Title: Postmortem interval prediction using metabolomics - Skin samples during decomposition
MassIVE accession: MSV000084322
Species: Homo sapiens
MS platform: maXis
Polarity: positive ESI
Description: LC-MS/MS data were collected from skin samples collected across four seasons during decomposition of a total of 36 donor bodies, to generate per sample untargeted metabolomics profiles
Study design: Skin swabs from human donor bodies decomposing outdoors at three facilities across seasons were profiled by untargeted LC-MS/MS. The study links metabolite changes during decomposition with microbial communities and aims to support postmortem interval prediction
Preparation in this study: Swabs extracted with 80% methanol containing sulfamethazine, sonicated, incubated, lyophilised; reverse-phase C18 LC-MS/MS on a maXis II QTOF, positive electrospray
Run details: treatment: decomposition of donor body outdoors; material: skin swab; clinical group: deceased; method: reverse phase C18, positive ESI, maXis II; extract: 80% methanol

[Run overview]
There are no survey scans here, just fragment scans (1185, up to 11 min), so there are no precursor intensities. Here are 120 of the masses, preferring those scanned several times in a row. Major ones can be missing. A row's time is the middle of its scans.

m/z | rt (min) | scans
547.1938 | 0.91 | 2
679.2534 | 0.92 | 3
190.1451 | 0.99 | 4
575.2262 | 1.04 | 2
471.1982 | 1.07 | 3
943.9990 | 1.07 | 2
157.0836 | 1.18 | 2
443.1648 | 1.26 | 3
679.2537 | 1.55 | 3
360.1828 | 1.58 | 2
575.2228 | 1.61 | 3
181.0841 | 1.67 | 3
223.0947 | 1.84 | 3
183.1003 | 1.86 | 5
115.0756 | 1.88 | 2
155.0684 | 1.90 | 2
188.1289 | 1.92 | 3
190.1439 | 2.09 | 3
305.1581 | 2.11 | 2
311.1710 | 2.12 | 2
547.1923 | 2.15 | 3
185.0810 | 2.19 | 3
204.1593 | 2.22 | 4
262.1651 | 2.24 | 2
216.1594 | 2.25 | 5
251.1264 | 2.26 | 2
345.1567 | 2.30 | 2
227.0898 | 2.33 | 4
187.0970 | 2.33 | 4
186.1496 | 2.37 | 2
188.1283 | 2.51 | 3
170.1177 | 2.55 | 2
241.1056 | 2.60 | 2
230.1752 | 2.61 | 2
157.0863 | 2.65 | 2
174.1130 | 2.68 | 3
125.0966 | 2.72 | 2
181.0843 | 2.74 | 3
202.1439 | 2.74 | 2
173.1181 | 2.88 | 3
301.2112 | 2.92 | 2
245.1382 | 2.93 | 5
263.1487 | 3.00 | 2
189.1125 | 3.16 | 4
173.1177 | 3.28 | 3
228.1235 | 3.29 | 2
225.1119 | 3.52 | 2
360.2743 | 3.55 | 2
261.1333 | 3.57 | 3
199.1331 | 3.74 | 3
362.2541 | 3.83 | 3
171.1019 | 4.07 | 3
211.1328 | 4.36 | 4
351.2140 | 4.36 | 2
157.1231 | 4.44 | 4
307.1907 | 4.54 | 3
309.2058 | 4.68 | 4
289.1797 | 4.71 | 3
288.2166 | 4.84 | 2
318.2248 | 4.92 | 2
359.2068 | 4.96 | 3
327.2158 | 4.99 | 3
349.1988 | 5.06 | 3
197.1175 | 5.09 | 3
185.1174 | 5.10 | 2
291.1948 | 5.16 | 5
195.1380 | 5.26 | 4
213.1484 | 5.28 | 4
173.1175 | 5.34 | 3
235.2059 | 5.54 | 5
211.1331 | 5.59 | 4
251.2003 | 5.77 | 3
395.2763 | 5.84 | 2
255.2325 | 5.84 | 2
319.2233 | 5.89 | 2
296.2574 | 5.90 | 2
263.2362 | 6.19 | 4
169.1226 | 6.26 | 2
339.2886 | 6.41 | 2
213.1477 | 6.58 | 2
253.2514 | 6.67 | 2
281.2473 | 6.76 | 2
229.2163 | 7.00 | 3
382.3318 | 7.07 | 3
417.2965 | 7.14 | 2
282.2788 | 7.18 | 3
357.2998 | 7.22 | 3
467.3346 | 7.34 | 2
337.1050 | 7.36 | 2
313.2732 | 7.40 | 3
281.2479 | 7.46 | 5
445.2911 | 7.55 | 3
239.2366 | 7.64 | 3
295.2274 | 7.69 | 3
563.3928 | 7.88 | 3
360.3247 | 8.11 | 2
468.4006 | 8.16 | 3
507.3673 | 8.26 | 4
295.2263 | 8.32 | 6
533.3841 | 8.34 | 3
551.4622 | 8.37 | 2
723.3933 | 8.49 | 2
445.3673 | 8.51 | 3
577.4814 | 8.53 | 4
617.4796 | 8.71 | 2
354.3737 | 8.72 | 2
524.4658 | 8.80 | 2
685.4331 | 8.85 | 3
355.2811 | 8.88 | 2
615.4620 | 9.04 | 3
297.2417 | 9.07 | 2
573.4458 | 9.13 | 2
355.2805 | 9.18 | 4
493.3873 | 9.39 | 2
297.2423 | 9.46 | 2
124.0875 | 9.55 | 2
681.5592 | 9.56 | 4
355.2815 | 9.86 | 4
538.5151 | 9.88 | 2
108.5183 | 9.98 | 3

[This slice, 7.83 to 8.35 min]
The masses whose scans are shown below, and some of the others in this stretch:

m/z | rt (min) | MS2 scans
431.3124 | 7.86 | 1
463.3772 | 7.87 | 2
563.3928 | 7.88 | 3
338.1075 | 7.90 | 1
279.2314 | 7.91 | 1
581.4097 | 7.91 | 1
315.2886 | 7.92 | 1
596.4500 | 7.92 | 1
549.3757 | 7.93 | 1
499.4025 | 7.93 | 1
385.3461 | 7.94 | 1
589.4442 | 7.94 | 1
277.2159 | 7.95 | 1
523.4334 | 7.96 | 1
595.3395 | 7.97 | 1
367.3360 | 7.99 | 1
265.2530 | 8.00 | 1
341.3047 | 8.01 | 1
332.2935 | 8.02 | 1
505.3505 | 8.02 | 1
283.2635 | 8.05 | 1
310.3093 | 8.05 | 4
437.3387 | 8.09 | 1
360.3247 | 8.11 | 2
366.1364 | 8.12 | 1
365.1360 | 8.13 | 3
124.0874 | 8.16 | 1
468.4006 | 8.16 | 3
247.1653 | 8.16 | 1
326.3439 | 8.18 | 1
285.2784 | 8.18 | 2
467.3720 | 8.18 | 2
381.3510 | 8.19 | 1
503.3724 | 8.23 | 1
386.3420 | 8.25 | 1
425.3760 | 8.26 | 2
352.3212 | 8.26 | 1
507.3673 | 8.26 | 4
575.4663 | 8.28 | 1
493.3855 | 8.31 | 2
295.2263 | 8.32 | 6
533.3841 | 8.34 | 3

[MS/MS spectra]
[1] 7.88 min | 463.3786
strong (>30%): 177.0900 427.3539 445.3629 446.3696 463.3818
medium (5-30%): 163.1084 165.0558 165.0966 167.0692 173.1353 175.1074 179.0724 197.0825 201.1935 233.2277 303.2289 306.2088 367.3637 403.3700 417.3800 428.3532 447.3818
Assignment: Best ion formula, uncertain: C29H51O4+. A better scan would help confirm this.

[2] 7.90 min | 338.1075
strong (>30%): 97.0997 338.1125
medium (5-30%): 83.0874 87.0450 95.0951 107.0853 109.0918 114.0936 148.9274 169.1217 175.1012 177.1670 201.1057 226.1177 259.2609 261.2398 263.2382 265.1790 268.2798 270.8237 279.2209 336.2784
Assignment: By mass alone: 97.0997 C7H13+, 87.0450 C4H7O2+. No confident formula. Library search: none.

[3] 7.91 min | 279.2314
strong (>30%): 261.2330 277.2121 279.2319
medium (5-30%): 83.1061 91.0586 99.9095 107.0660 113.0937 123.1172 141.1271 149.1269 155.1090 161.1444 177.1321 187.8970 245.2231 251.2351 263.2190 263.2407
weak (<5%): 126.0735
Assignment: Best ion formula, uncertain: C18H31O2+. A better scan would help confirm this.

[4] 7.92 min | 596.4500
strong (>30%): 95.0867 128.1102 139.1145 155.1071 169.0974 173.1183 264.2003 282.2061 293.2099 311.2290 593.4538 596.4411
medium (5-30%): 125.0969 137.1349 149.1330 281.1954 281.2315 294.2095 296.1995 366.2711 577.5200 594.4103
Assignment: By mass alone: 149.1330 C11H17+, 95.0867 C7H11+. No confident formula. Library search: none.

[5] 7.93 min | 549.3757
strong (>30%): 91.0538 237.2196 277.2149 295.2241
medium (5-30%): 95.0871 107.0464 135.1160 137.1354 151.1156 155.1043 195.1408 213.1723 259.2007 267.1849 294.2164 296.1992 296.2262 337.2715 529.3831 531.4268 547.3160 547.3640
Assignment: Best ion formula, uncertain: C30H54NaO7+.
Peaks:
- 259.2007 = C16H28NaO+
- 155.1043 = C7H16NaO2+
- 107.0464 = C5H8NaO+
- 95.0871 = C7H11+
- 91.0538 = C7H7+

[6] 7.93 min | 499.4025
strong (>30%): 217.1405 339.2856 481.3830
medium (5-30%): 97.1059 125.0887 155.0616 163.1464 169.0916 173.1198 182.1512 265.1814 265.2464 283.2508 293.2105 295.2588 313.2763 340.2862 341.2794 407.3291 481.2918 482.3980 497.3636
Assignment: Best ion formula, uncertain: C29H55O6+. A better scan would help confirm this. Some main peaks are unassigned, so the spectrum may be mixed.

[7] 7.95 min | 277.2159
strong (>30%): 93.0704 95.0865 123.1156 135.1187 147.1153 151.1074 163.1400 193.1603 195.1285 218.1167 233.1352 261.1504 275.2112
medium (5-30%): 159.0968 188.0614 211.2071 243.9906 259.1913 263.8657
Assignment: By mass alone: 135.1187 C10H15+, 95.0865 C7H11+, 93.0704 C7H9+. No confident formula. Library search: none.

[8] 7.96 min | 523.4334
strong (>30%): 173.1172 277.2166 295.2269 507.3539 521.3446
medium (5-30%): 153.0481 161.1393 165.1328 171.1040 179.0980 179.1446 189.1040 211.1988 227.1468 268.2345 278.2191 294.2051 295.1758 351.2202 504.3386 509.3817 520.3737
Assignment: By mass alone: 161.1393 C6H17N4O+. No confident formula. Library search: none.

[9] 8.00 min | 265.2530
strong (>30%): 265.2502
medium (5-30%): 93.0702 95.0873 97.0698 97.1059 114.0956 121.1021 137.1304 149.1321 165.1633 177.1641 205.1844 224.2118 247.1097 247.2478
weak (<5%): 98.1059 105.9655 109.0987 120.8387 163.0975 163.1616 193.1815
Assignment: The ion is C18H33O+.

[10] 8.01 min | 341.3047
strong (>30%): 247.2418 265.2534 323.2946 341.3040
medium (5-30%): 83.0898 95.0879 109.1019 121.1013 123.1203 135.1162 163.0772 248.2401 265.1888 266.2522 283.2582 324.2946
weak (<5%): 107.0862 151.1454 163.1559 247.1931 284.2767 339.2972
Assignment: C21H41O3+; most likely C21H40O3 as [M+H]+. No structure assigned. Likely class: Fatty Acyls.
Peaks:
- 341.3040 = C21H41O3+ precursor
- 323.2946 = C21H39O2+ (H2O lost)
- 265.2534 = C18H33O+ (C3H8O2 lost)
- 247.2418 = C18H31+
- 135.1162 = C10H15+
- 121.1013 = C9H13+
- 109.1019 = C8H13+
- 107.0862 = C8H11+

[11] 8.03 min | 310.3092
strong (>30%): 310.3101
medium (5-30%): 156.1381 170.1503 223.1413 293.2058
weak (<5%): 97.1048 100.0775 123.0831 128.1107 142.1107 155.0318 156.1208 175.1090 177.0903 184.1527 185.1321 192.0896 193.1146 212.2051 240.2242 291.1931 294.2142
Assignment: Best ion formula, uncertain: C20H40NO+. A better scan would help confirm this.

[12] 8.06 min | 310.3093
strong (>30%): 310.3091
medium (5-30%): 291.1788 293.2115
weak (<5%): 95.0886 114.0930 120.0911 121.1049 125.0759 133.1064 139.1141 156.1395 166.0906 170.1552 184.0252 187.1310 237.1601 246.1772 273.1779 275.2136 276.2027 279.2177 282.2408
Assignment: Best ion formula, uncertain: C20H40NO+. A better scan would help confirm this.

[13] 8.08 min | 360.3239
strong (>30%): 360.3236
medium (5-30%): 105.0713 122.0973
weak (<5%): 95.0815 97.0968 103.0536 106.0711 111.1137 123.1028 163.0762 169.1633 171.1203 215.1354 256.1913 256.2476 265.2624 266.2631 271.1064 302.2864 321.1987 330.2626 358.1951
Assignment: C24H42NO+; most likely C24H41NO as [M+H]+. No structure assigned. A better scan would help confirm this.
Peaks:
- 360.3236 = C24H42NO+ precursor
- 302.2864 = C21H36N+ (C3H6O lost)
- 122.0973 = C8H12N+
- 105.0713 = C8H9+
- 103.0536 = C8H7+
Chance of each structure for C24H41NO [M+H]+:
- C16 0 N-Acyl 2-phenylethylamine, CCCCCCCCCCCCCCCC(=O)NCCc1ccccc1, p=35%
- N-[(4-methylphenyl)methyl]hexadecanamide, CCCCCCCCCCCCCCCC(=O)NCc1ccc(C)cc1, p=3%
- something else, p=62%

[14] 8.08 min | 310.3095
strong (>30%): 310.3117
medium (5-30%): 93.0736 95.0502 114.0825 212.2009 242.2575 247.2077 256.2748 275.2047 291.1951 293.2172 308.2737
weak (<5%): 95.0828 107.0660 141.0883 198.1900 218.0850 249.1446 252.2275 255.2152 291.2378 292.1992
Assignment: Best ion formula, uncertain: C20H40NO+. A better scan would help confirm this.

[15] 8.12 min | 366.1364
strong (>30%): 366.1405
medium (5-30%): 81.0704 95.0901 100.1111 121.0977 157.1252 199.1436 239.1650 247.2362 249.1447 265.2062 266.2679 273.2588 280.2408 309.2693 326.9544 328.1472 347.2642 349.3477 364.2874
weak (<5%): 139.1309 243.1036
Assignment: By mass alone: 100.1111 C6H14N+, 81.0704 C6H9+. No confident formula. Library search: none.

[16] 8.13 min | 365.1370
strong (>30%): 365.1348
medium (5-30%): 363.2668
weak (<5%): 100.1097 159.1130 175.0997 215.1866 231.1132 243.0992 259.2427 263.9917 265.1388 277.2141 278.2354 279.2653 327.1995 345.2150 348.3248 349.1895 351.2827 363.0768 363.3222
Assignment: Best ion formula, uncertain: C20H22NaO5+. This ion alone may not settle the call.

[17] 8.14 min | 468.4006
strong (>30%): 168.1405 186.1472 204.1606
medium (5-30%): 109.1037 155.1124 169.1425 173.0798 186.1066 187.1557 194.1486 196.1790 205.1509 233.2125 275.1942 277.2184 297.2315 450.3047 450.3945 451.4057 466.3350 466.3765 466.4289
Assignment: Best ion formula, uncertain: C28H54NO4+. A better scan would help confirm this.

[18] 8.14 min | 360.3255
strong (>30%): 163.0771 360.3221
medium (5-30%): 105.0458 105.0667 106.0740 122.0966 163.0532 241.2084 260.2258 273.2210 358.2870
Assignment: The ion is C24H42NO+. A better scan would help confirm this.

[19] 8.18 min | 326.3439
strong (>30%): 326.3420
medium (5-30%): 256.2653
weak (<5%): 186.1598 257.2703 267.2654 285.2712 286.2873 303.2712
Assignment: [M+H]+ of C21H43NO; probably amylamine-C16:0, CCCCCCCCCCCCCCCC(=O)NCCCCC or a near isomer. A better scan would help confirm this.
Peaks:
- 326.3420 = C21H44NO+ precursor
- 256.2653 = C16H34NO+ (C5H10 lost)
Chance of each structure for C21H43NO [M+H]+:
- amylamine-C16:0, CCCCCCCCCCCCCCCC(=O)NCCCCC, p=12%
- N-(3-methylbutyl)hexadecanamide, CCCCCCCCCCCCCCCC(=O)NCCC(C)C, p=4%
- CCCCCCCCCCCCCCCC(=O)NCC(C)CC (in silico), p=3%
- something else, p=81%

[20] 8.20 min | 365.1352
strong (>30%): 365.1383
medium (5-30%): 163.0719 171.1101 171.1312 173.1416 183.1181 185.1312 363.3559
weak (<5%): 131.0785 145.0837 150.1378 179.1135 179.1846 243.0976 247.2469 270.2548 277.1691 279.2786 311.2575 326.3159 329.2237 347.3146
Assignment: Best ion formula, uncertain: C20H22NaO5+. This ion alone may not settle the call.

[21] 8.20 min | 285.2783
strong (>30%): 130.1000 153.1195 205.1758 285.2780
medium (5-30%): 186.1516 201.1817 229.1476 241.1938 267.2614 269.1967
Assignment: The ion is C18H37O2+. A better scan would help confirm this.

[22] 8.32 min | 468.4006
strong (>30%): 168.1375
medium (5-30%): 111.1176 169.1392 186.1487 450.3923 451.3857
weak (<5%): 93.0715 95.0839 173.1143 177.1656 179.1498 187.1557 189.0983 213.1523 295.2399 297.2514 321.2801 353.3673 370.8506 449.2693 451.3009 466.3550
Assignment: Best ion formula, uncertain: C28H54NO4+. A better scan would help confirm this.
Peaks:
- 450.3923 = C28H52NO3+ (H2O lost)
- 186.1487 = C10H20NO2+
- 168.1375 = C10H18NO+
- 111.1176 = C8H15+

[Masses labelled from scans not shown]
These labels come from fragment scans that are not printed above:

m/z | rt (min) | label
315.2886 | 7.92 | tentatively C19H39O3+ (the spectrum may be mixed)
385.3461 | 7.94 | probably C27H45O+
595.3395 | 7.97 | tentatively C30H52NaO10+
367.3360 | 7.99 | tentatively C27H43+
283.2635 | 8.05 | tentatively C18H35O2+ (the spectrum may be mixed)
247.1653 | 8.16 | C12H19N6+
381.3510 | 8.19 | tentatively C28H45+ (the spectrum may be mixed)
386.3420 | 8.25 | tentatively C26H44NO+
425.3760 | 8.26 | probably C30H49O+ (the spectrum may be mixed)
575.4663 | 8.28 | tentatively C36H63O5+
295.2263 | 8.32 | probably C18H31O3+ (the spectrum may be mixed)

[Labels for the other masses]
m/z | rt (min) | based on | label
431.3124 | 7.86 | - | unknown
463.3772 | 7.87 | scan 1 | tentatively C29H51O4+
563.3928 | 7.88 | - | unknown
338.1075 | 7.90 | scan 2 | unknown
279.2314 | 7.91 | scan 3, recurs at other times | tentatively C18H31O2+ (perhaps background, or a peak's tail)
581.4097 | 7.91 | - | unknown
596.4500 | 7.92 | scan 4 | unknown
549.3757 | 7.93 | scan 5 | tentatively C30H54NaO7+
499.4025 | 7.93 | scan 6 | tentatively C29H55O6+ (the spectrum may be mixed)
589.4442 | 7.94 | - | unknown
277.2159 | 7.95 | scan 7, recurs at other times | unknown (perhaps background, or a peak's tail)
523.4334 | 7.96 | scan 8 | unknown
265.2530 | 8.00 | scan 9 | probably C18H33O+
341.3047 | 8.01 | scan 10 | probably C21H40O3 [M+H]+
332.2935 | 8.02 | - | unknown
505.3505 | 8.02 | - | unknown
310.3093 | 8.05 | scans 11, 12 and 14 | tentatively C20H40NO+
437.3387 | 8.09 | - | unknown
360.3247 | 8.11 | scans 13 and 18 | probably C24H41NO [M+H]+
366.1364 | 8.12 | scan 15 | unknown
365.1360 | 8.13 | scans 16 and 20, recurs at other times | tentatively C20H22NaO5+ (perhaps background, or a peak's tail)
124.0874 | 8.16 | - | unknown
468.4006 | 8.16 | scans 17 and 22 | tentatively C28H54NO4+
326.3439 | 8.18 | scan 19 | likely amylamine-C16:0 or an isomer, C21H43NO [M+H]+, usually a lab contaminant
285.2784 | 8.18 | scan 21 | probably C18H37O2+
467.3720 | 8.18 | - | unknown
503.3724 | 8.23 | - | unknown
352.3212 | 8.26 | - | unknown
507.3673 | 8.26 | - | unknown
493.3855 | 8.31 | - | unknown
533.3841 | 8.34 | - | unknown